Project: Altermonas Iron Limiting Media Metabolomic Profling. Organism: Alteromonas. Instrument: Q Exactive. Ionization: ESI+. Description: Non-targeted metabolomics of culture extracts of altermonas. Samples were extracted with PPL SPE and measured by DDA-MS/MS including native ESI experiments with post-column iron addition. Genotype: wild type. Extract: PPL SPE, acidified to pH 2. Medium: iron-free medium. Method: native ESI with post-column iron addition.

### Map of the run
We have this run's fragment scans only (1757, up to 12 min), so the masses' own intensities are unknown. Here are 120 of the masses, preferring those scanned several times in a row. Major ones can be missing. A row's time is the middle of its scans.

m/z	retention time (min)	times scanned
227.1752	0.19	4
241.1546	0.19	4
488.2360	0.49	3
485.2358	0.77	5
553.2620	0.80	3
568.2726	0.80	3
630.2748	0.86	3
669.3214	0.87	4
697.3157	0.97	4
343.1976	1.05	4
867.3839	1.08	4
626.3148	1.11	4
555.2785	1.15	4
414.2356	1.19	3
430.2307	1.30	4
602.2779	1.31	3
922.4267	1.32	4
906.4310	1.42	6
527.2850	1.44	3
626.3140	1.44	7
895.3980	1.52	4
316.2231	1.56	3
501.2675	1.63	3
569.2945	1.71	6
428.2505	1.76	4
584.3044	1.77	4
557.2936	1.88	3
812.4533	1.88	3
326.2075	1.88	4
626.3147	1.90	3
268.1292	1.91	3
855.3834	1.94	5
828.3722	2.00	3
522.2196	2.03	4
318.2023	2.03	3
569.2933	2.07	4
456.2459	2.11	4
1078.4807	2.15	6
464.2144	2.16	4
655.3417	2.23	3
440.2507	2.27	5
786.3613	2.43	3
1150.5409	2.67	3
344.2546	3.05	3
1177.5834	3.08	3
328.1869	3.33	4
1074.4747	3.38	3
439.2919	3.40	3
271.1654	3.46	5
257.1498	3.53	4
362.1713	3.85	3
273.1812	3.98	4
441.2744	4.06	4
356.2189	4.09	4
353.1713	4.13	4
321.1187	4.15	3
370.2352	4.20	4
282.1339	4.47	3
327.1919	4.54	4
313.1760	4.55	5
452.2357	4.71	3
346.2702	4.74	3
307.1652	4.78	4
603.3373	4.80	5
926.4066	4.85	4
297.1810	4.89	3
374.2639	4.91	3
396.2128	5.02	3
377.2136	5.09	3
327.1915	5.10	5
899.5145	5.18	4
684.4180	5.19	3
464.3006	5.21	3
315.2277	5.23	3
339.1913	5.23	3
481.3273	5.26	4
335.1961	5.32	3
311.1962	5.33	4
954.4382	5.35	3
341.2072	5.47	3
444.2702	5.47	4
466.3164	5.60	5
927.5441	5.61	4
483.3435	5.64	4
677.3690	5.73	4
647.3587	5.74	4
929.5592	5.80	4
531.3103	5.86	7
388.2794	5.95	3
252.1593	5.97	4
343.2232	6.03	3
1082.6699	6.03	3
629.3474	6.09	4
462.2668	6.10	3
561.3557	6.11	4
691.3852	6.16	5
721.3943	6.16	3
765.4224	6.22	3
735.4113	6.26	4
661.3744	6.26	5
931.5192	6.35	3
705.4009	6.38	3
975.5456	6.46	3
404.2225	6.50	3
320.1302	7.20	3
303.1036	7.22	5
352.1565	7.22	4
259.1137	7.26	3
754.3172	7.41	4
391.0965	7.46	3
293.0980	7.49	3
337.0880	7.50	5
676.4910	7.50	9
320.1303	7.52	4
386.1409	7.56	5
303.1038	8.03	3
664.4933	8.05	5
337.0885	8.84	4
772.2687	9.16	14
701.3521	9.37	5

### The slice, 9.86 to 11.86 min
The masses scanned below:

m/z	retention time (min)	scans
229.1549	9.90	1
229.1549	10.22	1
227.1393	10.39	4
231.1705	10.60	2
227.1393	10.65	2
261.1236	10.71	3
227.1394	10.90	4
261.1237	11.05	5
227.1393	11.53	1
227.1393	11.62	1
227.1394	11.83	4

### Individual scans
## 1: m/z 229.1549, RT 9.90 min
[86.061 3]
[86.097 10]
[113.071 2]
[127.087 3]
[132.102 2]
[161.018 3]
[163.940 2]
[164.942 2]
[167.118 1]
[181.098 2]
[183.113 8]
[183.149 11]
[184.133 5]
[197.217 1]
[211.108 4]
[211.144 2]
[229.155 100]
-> C11H21N2O3+; most likely C11H20N2O3 as [M+H]+. No structure assigned. Class: Carboxylic acids and derivatives.
Fragment ions: m/z 86.061 C4H8NO+ loss of C7H13NO2 | m/z 86.097 C5H12N+ loss of C6H9NO3 | m/z 113.071 C5H9N2O+ loss of C6H12O2 | m/z 127.087 C6H11N2O+ loss of C5H10O2 | m/z 132.102 C6H14NO2+ loss of C5H7NO | m/z 167.118 C9H15N2O+ loss of C2H6O2 | m/z 181.098 C9H13N2O2+ | m/z 183.113 C9H15N2O2+ loss of C2H6O | m/z 183.149 C10H19N2O+ loss of CH2O2 | m/z 184.133 C10H18NO2+ loss of CH3NO | m/z 211.144 C11H19N2O2+ loss of H2O | m/z 229.155 precursor

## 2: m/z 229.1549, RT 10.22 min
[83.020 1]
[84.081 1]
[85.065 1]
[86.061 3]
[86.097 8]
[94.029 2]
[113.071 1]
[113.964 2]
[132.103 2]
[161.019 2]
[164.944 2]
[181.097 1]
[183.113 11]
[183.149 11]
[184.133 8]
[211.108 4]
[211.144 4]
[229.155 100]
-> C11H21N2O3+; most likely C11H20N2O3 as [M+H]+. No structure assigned. Class: Carboxylic acids and derivatives.
Fragment ions: m/z 84.081 C5H10N+ loss of C6H11NO3 | m/z 85.065 C5H9O+ loss of C6H12N2O2 | m/z 86.061 C4H8NO+ loss of C7H13NO2 | m/z 86.097 C5H12N+ loss of C6H9NO3 | m/z 94.029 C5H4NO+ | m/z 113.071 C5H9N2O+ loss of C6H12O2 | m/z 132.103 C6H14NO2+ loss of C5H7NO | m/z 181.097 C9H13N2O2+ | m/z 183.113 C9H15N2O2+ loss of C2H6O | m/z 183.149 C10H19N2O+ loss of CH2O2 | m/z 184.133 C10H18NO2+ loss of CH3NO | m/z 211.144 C11H19N2O2+ loss of H2O | m/z 229.155 precursor

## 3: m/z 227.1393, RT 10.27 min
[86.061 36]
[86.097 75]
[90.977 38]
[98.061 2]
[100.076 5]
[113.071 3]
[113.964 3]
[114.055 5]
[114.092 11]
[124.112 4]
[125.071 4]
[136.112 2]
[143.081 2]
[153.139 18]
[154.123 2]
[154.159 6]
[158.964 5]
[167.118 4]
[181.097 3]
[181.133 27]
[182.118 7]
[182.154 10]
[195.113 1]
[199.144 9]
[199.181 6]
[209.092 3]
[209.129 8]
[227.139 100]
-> C11H19N2O3+; most likely C11H18N2O3 as [M+H]+. No structure assigned. Class: Carboxylic acids and derivatives.
Structure candidates for C11H18N2O3 [M+H]+, most likely first: cyclo(L-Leu-L-4-Hyp), CC(C)CC1NC(=O)C2CC(O)CN2C1=O (0.15) | CC(C)CC1NC(=O)C2C(O)CCN2C1=O (0.11) | CCC(C)C1NC(=O)C2CC(O)CN2C1=O (0.06) | CCC(C)C1NC(=O)C2C(O)CCN2C1=O (0.04) | CC(C)CC1N=C(O)C2CCC(O)N2C1=O (0.03) | other (0.61)
Fragment ions: m/z 86.061 C4H8NO+ loss of C7H11NO2 | m/z 86.097 C5H12N+ loss of C6H7NO3 | m/z 100.076 C5H10NO+ loss of C6H9NO2 | m/z 113.071 C5H9N2O+ loss of C6H10O2 | m/z 114.055 C5H8NO2+ loss of C6H11NO | m/z 114.092 C6H12NO+ loss of C5H7NO2 | m/z 124.112 C8H14N+ loss of C3H5NO3 | m/z 125.071 C6H9N2O+ loss of C5H10O2 | m/z 153.139 C9H17N2+ loss of C2H2O3 | m/z 167.118 C9H15N2O+ loss of C2H4O2 | m/z 181.097 C9H13N2O2+ loss of C2H6O | m/z 181.133 C10H17N2O+ loss of CH2O2 | m/z 182.118 C10H16NO2+ loss of CH3NO | m/z 199.144 C10H19N2O2+ loss of CO | m/z 209.129 C11H17N2O2+ loss of H2O | m/z 227.139 precursor

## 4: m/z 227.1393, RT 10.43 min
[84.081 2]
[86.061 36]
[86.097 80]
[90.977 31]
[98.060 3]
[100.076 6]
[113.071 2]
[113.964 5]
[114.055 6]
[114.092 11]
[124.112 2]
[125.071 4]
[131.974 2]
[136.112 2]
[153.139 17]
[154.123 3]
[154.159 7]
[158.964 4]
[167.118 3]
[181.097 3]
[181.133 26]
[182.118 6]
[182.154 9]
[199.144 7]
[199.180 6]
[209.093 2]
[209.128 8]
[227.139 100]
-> C11H19N2O3+; most likely C11H18N2O3 as [M+H]+. No structure assigned. Class: Carboxylic acids and derivatives.
Structure candidates for C11H18N2O3 [M+H]+, most likely first: cyclo(L-Leu-L-4-Hyp), CC(C)CC1NC(=O)C2CC(O)CN2C1=O (0.15) | CC(C)CC1NC(=O)C2C(O)CCN2C1=O (0.11) | CCC(C)C1NC(=O)C2CC(O)CN2C1=O (0.06) | CCC(C)C1NC(=O)C2C(O)CCN2C1=O (0.04) | CC(C)CC1N=C(O)C2CCC(O)N2C1=O (0.03) | other (0.61)
Fragment ions: m/z 86.061 C4H8NO+ loss of C7H11NO2 | m/z 86.097 C5H12N+ loss of C6H7NO3 | m/z 100.076 C5H10NO+ loss of C6H9NO2 | m/z 114.055 C5H8NO2+ loss of C6H11NO | m/z 114.092 C6H12NO+ loss of C5H7NO2 | m/z 125.071 C6H9N2O+ loss of C5H10O2 | m/z 153.139 C9H17N2+ loss of C2H2O3 | m/z 167.118 C9H15N2O+ loss of C2H4O2 | m/z 181.133 C10H17N2O+ loss of CH2O2 | m/z 182.118 C10H16NO2+ loss of CH3NO | m/z 199.144 C10H19N2O2+ loss of CO | m/z 209.128 C11H17N2O2+ loss of H2O | m/z 227.139 precursor

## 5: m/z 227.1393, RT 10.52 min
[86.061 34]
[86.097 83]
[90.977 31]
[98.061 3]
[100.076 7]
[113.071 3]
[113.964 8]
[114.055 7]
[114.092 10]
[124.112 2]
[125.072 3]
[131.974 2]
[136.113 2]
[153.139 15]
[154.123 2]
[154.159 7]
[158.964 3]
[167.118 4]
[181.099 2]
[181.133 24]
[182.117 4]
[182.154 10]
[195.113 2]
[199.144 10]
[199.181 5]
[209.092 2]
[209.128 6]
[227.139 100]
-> C11H19N2O3+; most likely C11H18N2O3 as [M+H]+. No structure assigned. Class: Carboxylic acids and derivatives.
Structure candidates for C11H18N2O3 [M+H]+, most likely first: cyclo(L-Leu-L-4-Hyp), CC(C)CC1NC(=O)C2CC(O)CN2C1=O (0.15) | CC(C)CC1NC(=O)C2C(O)CCN2C1=O (0.11) | CCC(C)C1NC(=O)C2CC(O)CN2C1=O (0.06) | CCC(C)C1NC(=O)C2C(O)CCN2C1=O (0.04) | CC(C)CC1N=C(O)C2CCC(O)N2C1=O (0.03) | other (0.61)
Fragment ions: m/z 86.061 C4H8NO+ loss of C7H11NO2 | m/z 86.097 C5H12N+ loss of C6H7NO3 | m/z 100.076 C5H10NO+ loss of C6H9NO2 | m/z 114.055 C5H8NO2+ loss of C6H11NO | m/z 114.092 C6H12NO+ loss of C5H7NO2 | m/z 153.139 C9H17N2+ loss of C2H2O3 | m/z 167.118 C9H15N2O+ loss of C2H4O2 | m/z 181.133 C10H17N2O+ loss of CH2O2 | m/z 182.117 C10H16NO2+ loss of CH3NO | m/z 199.144 C10H19N2O2+ loss of CO | m/z 209.128 C11H17N2O2+ loss of H2O | m/z 227.139 precursor

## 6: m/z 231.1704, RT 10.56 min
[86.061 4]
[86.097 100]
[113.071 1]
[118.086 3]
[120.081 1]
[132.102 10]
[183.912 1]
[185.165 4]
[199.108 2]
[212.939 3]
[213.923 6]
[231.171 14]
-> [M+H]+ of C11H22N2O3; a weak lead is H-Ile-Val-OH, CCC(C)C(N)C(=O)NC(C(=O)O)C(C)C or something close to it. Class: Carboxylic acids and derivatives.
Structure candidates for C11H22N2O3 [M+H]+, most likely first: H-Ile-Val-OH, CCC(C)C(N)C(=O)NC(C(=O)O)C(C)C (0.25) | Leucylvaline, CC(C)CC(N)C(=O)NC(C(=O)O)C(C)C (0.06) | other (0.69)
Fragment ions: m/z 86.097 C5H12N+ loss of C6H11NO3 | m/z 132.102 C6H14NO2+ loss of C5H9NO | m/z 185.165 C10H21N2O+ loss of CH2O2 | m/z 231.171 precursor

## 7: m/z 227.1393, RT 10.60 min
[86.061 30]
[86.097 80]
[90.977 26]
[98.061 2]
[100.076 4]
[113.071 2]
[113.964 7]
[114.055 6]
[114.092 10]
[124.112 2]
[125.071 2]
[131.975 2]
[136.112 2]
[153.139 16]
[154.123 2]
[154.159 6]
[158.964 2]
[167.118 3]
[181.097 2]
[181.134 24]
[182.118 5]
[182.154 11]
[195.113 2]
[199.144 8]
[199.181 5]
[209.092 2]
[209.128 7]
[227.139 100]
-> C11H19N2O3+; most likely C11H18N2O3 as [M+H]+. No structure assigned. Class: Carboxylic acids and derivatives.
Structure candidates for C11H18N2O3 [M+H]+, most likely first: cyclo(L-Leu-L-4-Hyp), CC(C)CC1NC(=O)C2CC(O)CN2C1=O (0.15) | CC(C)CC1NC(=O)C2C(O)CCN2C1=O (0.11) | CCC(C)C1NC(=O)C2CC(O)CN2C1=O (0.06) | CCC(C)C1NC(=O)C2C(O)CCN2C1=O (0.04) | CC(C)CC1N=C(O)C2CCC(O)N2C1=O (0.03) | other (0.61)
Fragment ions: m/z 86.061 C4H8NO+ loss of C7H11NO2 | m/z 86.097 C5H12N+ loss of C6H7NO3 | m/z 100.076 C5H10NO+ loss of C6H9NO2 | m/z 114.055 C5H8NO2+ loss of C6H11NO | m/z 114.092 C6H12NO+ loss of C5H7NO2 | m/z 153.139 C9H17N2+ loss of C2H2O3 | m/z 181.134 C10H17N2O+ loss of CH2O2 | m/z 182.118 C10H16NO2+ loss of CH3NO | m/z 199.144 C10H19N2O2+ loss of CO | m/z 209.128 C11H17N2O2+ loss of H2O | m/z 227.139 precursor

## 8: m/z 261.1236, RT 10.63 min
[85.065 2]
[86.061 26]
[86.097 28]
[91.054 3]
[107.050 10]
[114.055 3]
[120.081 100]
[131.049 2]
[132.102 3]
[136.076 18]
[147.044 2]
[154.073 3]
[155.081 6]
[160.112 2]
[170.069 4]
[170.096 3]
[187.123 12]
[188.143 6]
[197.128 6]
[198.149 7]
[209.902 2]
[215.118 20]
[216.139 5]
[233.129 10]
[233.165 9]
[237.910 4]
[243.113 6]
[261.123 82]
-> Likely cyclo(-L-Phe-D-6-Hyp), O=C1C(Cc2ccccc2)N=C(O)C2(O)CCCN12 or a close isomer (C14H16N2O3, [M+H]+). Class: Carboxylic acids and derivatives.
Fragment ions: m/z 86.061 C4H8NO+ loss of C10H9NO2 | m/z 86.097 C5H12N+ loss of C9H5NO3 | m/z 107.050 C7H7O+ loss of C7H10N2O2 | m/z 120.081 C8H10N+ loss of C6H7NO3 | m/z 136.076 C8H10NO+ loss of C6H7NO2 | m/z 155.081 C7H11N2O2+ loss of C7H6O | m/z 187.123 C12H15N2+ loss of C2H2O3 | m/z 215.118 C13H15N2O+ loss of CH2O2 | m/z 233.129 C13H17N2O2+ loss of CO | m/z 243.113 C14H15N2O2+ loss of H2O | m/z 261.123 precursor

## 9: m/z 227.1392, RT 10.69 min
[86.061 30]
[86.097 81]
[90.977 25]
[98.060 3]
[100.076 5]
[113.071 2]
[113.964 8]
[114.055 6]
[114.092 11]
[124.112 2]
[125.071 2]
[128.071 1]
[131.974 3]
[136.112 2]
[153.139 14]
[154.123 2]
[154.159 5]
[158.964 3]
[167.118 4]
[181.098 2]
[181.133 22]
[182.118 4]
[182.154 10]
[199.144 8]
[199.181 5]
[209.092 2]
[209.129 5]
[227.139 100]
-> C11H19N2O3+; most likely C11H18N2O3 as [M+H]+. No structure assigned. Class: Carboxylic acids and derivatives.
Structure candidates for C11H18N2O3 [M+H]+, most likely first: cyclo(L-Leu-L-4-Hyp), CC(C)CC1NC(=O)C2CC(O)CN2C1=O (0.15) | CC(C)CC1NC(=O)C2C(O)CCN2C1=O (0.11) | CCC(C)C1NC(=O)C2CC(O)CN2C1=O (0.06) | CCC(C)C1NC(=O)C2C(O)CCN2C1=O (0.04) | CC(C)CC1N=C(O)C2CCC(O)N2C1=O (0.03) | other (0.61)
Fragment ions: m/z 86.061 C4H8NO+ loss of C7H11NO2 | m/z 86.097 C5H12N+ loss of C6H7NO3 | m/z 100.076 C5H10NO+ loss of C6H9NO2 | m/z 114.055 C5H8NO2+ loss of C6H11NO | m/z 114.092 C6H12NO+ loss of C5H7NO2 | m/z 153.139 C9H17N2+ loss of C2H2O3 | m/z 167.118 C9H15N2O+ loss of C2H4O2 | m/z 181.133 C10H17N2O+ loss of CH2O2 | m/z 182.118 C10H16NO2+ loss of CH3NO | m/z 199.144 C10H19N2O2+ loss of CO | m/z 209.129 C11H17N2O2+ loss of H2O | m/z 227.139 precursor

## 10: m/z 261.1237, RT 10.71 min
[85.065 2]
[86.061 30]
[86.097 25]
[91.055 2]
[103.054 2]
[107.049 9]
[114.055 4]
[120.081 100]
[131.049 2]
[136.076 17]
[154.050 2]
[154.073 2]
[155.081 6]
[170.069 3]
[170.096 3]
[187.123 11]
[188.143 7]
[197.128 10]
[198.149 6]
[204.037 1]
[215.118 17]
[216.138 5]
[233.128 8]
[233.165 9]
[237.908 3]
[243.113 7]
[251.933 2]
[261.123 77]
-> C14H17N2O3+; most likely C14H16N2O3 as [M+H]+. No structure assigned. Class: Carboxylic acids and derivatives.
Structure candidates for C14H16N2O3 [M+H]+, most likely first: cyclo(Phe-4-Hyp), O=C1C(Cc2ccccc2)N=C(O)C2CC(O)CN12 (0.26) | cyclo(-L-Phe-D-6-Hyp), O=C1C(Cc2ccccc2)N=C(O)C2(O)CCCN12 (0.10) | 3S-hydroxylcyclo(S-Pro-S-Phe), O=C1NC(Cc2ccccc2)C(=O)N2C(O)CCC12 (0.04) | other (0.60)
Fragment ions: m/z 86.061 C4H8NO+ loss of C10H9NO2 | m/z 86.097 C5H12N+ loss of C9H5NO3 | m/z 107.049 C7H7O+ loss of C7H10N2O2 | m/z 114.055 C5H8NO2+ loss of C9H9NO | m/z 120.081 C8H10N+ loss of C6H7NO3 | m/z 136.076 C8H10NO+ loss of C6H7NO2 | m/z 155.081 C7H11N2O2+ loss of C7H6O | m/z 187.123 C12H15N2+ loss of C2H2O3 | m/z 215.118 C13H15N2O+ loss of CH2O2 | m/z 233.128 C13H17N2O2+ loss of CO | m/z 243.113 C14H15N2O2+ loss of H2O | m/z 261.123 precursor

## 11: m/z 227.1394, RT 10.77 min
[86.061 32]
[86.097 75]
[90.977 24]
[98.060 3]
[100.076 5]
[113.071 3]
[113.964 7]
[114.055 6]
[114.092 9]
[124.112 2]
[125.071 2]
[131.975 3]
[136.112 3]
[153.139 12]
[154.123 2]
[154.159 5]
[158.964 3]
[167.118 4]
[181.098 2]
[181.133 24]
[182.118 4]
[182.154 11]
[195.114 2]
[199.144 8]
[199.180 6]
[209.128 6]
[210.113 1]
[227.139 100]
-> C11H19N2O3+; most likely C11H18N2O3 as [M+H]+. No structure assigned. Class: Carboxylic acids and derivatives.
Structure candidates for C11H18N2O3 [M+H]+, most likely first: cyclo(L-Leu-L-4-Hyp), CC(C)CC1NC(=O)C2CC(O)CN2C1=O (0.15) | CC(C)CC1NC(=O)C2C(O)CCN2C1=O (0.11) | CCC(C)C1NC(=O)C2CC(O)CN2C1=O (0.06) | CCC(C)C1NC(=O)C2C(O)CCN2C1=O (0.04) | CC(C)CC1N=C(O)C2CCC(O)N2C1=O (0.03) | other (0.61)
Fragment ions: m/z 86.061 C4H8NO+ loss of C7H11NO2 | m/z 86.097 C5H12N+ loss of C6H7NO3 | m/z 100.076 C5H10NO+ loss of C6H9NO2 | m/z 114.055 C5H8NO2+ loss of C6H11NO | m/z 114.092 C6H12NO+ loss of C5H7NO2 | m/z 153.139 C9H17N2+ loss of C2H2O3 | m/z 167.118 C9H15N2O+ loss of C2H4O2 | m/z 181.133 C10H17N2O+ loss of CH2O2 | m/z 182.118 C10H16NO2+ loss of CH3NO | m/z 199.144 C10H19N2O2+ loss of CO | m/z 209.128 C11H17N2O2+ loss of H2O | m/z 227.139 precursor

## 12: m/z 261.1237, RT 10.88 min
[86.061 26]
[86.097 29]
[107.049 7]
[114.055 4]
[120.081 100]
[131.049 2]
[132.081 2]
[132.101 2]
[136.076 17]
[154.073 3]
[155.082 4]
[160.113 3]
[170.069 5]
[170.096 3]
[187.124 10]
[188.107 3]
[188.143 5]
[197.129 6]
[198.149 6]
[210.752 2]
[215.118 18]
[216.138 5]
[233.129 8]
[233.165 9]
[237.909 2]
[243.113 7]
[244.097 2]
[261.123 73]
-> Ion formula C14H17N2O3+; adduct and structure open. Class: Carboxylic acids and derivatives.
Fragment ions: m/z 86.061 C4H8NO+ loss of C10H9NO2 | m/z 86.097 C5H12N+ loss of C9H5NO3 | m/z 107.049 C7H7O+ loss of C7H10N2O2 | m/z 120.081 C8H10N+ loss of C6H7NO3 | m/z 136.076 C8H10NO+ loss of C6H7NO2 | m/z 187.124 C12H15N2+ loss of C2H2O3 | m/z 215.118 C13H15N2O+ loss of CH2O2 | m/z 233.129 C13H17N2O2+ loss of CO | m/z 243.113 C14H15N2O2+ loss of H2O | m/z 261.123 precursor

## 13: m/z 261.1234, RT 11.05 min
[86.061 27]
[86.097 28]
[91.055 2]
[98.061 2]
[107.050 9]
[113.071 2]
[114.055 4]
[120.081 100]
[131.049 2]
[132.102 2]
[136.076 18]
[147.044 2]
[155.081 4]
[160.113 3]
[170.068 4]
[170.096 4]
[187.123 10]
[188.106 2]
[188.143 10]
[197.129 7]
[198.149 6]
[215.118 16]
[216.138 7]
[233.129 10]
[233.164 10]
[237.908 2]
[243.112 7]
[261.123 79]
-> Ion formula C14H17N2O3+; adduct and structure open. Class: Carboxylic acids and derivatives.
Fragment ions: m/z 86.061 C4H8NO+ loss of C10H9NO2 | m/z 86.097 C5H12N+ loss of C9H5NO3 | m/z 107.050 C7H7O+ loss of C7H10N2O2 | m/z 114.055 C5H8NO2+ loss of C9H9NO | m/z 120.081 C8H10N+ loss of C6H7NO3 | m/z 136.076 C8H10NO+ loss of C6H7NO2 | m/z 155.081 C7H11N2O2+ loss of C7H6O | m/z 187.123 C12H15N2+ loss of C2H2O3 | m/z 215.118 C13H15N2O+ loss of CH2O2 | m/z 233.129 C13H17N2O2+ loss of CO | m/z 243.112 C14H15N2O2+ loss of H2O | m/z 261.123 precursor

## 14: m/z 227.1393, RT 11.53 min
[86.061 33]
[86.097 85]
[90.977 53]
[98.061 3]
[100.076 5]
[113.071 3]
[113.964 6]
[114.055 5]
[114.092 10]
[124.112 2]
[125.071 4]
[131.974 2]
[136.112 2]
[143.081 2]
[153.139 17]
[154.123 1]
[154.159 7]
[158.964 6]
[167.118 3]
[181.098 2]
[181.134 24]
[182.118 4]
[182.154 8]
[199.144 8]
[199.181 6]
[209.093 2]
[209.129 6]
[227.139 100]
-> C11H19N2O3+; most likely C11H18N2O3 as [M+H]+. No structure assigned. Class: Carboxylic acids and derivatives.
Structure candidates for C11H18N2O3 [M+H]+, most likely first: cyclo(L-Leu-L-4-Hyp), CC(C)CC1NC(=O)C2CC(O)CN2C1=O (0.11) | CCC(C)C1NC(=O)C2CC(O)CN2C1=O (0.08) | CC(C)CC1NC(=O)C2C(O)CCN2C1=O (0.07) | CC(C)CC1N=C(O)C2CCC(O)N2C1=O (0.03) | other (0.71)
Fragment ions: m/z 86.061 C4H8NO+ loss of C7H11NO2 | m/z 86.097 C5H12N+ loss of C6H7NO3 | m/z 100.076 C5H10NO+ loss of C6H9NO2 | m/z 114.055 C5H8NO2+ loss of C6H11NO | m/z 114.092 C6H12NO+ loss of C5H7NO2 | m/z 125.071 C6H9N2O+ loss of C5H10O2 | m/z 153.139 C9H17N2+ loss of C2H2O3 | m/z 167.118 C9H15N2O+ loss of C2H4O2 | m/z 181.134 C10H17N2O+ loss of CH2O2 | m/z 182.118 C10H16NO2+ loss of CH3NO | m/z 199.144 C10H19N2O2+ loss of CO | m/z 209.129 C11H17N2O2+ loss of H2O | m/z 227.139 precursor

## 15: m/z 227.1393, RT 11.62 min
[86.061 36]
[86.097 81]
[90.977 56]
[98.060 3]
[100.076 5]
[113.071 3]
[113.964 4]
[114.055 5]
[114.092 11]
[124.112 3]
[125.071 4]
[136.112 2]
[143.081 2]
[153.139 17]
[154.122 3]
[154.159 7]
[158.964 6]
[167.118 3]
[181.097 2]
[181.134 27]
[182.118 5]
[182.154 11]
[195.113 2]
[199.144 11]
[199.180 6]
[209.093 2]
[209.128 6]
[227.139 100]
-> C11H19N2O3+; most likely C11H18N2O3 as [M+H]+. No structure assigned. Class: Carboxylic acids and derivatives.
Structure candidates for C11H18N2O3 [M+H]+, most likely first: cyclo(L-Leu-L-4-Hyp), CC(C)CC1NC(=O)C2CC(O)CN2C1=O (0.11) | CCC(C)C1NC(=O)C2CC(O)CN2C1=O (0.08) | CC(C)CC1NC(=O)C2C(O)CCN2C1=O (0.07) | CC(C)CC1N=C(O)C2CCC(O)N2C1=O (0.03) | other (0.71)
Fragment ions: m/z 86.061 C4H8NO+ loss of C7H11NO2 | m/z 86.097 C5H12N+ loss of C6H7NO3 | m/z 100.076 C5H10NO+ loss of C6H9NO2 | m/z 114.055 C5H8NO2+ loss of C6H11NO | m/z 114.092 C6H12NO+ loss of C5H7NO2 | m/z 125.071 C6H9N2O+ loss of C5H10O2 | m/z 153.139 C9H17N2+ loss of C2H2O3 | m/z 167.118 C9H15N2O+ loss of C2H4O2 | m/z 181.134 C10H17N2O+ loss of CH2O2 | m/z 182.118 C10H16NO2+ loss of CH3NO | m/z 199.144 C10H19N2O2+ loss of CO | m/z 209.128 C11H17N2O2+ loss of H2O | m/z 227.139 precursor

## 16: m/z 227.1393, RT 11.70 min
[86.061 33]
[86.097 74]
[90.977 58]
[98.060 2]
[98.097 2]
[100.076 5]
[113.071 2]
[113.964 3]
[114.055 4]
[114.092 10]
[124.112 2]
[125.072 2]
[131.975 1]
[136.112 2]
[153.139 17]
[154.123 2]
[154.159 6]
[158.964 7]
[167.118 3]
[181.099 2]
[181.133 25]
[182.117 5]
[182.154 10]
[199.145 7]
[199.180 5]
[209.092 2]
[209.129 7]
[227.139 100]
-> C11H19N2O3+; most likely C11H18N2O3 as [M+H]+. No structure assigned. Class: Carboxylic acids and derivatives.
Structure candidates for C11H18N2O3 [M+H]+, most likely first: cyclo(L-Leu-L-4-Hyp), CC(C)CC1NC(=O)C2CC(O)CN2C1=O (0.11) | CCC(C)C1NC(=O)C2CC(O)CN2C1=O (0.08) | CC(C)CC1NC(=O)C2C(O)CCN2C1=O (0.07) | CC(C)CC1N=C(O)C2CCC(O)N2C1=O (0.03) | other (0.71)
Fragment ions: m/z 86.061 C4H8NO+ loss of C7H11NO2 | m/z 86.097 C5H12N+ loss of C6H7NO3 | m/z 100.076 C5H10NO+ loss of C6H9NO2 | m/z 114.055 C5H8NO2+ loss of C6H11NO | m/z 114.092 C6H12NO+ loss of C5H7NO2 | m/z 153.139 C9H17N2+ loss of C2H2O3 | m/z 167.118 C9H15N2O+ loss of C2H4O2 | m/z 181.133 C10H17N2O+ loss of CH2O2 | m/z 182.117 C10H16NO2+ loss of CH3NO | m/z 199.145 C10H19N2O2+ loss of CO | m/z 209.129 C11H17N2O2+ loss of H2O | m/z 227.139 precursor

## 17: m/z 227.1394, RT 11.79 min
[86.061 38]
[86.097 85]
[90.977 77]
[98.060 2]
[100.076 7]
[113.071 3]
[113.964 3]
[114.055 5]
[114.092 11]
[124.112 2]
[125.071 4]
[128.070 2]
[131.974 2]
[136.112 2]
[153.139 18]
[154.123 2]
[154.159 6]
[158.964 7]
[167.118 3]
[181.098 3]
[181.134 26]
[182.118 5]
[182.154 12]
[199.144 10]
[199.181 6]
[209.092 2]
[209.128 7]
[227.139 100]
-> C11H19N2O3+; most likely C11H18N2O3 as [M+H]+. No structure assigned. Class: Carboxylic acids and derivatives.
Structure candidates for C11H18N2O3 [M+H]+, most likely first: cyclo(L-Leu-L-4-Hyp), CC(C)CC1NC(=O)C2CC(O)CN2C1=O (0.11) | CCC(C)C1NC(=O)C2CC(O)CN2C1=O (0.08) | CC(C)CC1NC(=O)C2C(O)CCN2C1=O (0.07) | CC(C)CC1N=C(O)C2CCC(O)N2C1=O (0.03) | other (0.71)
Fragment ions: m/z 86.061 C4H8NO+ loss of C7H11NO2 | m/z 86.097 C5H12N+ loss of C6H7NO3 | m/z 100.076 C5H10NO+ loss of C6H9NO2 | m/z 114.055 C5H8NO2+ loss of C6H11NO | m/z 114.092 C6H12NO+ loss of C5H7NO2 | m/z 125.071 C6H9N2O+ loss of C5H10O2 | m/z 153.139 C9H17N2+ loss of C2H2O3 | m/z 181.134 C10H17N2O+ loss of CH2O2 | m/z 182.118 C10H16NO2+ loss of CH3NO | m/z 199.144 C10H19N2O2+ loss of CO | m/z 209.128 C11H17N2O2+ loss of H2O | m/z 227.139 precursor

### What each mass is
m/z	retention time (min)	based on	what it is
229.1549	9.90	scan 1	probably C11H20N2O3 [M+H]+
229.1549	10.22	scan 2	probably C11H20N2O3 [M+H]+
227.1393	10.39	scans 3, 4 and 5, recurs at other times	probably C11H18N2O3 [M+H]+ (perhaps background, or a peak's tail)
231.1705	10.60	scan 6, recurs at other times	tentatively H-Ile-Val-OH or an isomer, C11H22N2O3 [M+H]+ (perhaps background, or a peak's tail)
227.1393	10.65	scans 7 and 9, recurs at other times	probably C11H18N2O3 [M+H]+ (perhaps background, or a peak's tail)
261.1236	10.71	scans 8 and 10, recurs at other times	likely cyclo(-L-Phe-D-6-Hyp) or an isomer, C14H16N2O3 [M+H]+ (perhaps background, or a peak's tail)
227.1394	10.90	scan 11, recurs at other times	probably C11H18N2O3 [M+H]+ (perhaps background, or a peak's tail)
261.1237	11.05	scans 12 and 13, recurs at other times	C14H17N2O3+ (perhaps background, or a peak's tail)
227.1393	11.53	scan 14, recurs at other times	probably C11H18N2O3 [M+H]+ (perhaps background, or a peak's tail)
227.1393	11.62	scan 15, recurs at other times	probably C11H18N2O3 [M+H]+ (perhaps background, or a peak's tail)
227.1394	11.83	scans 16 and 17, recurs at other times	probably C11H18N2O3 [M+H]+ (perhaps background, or a peak's tail)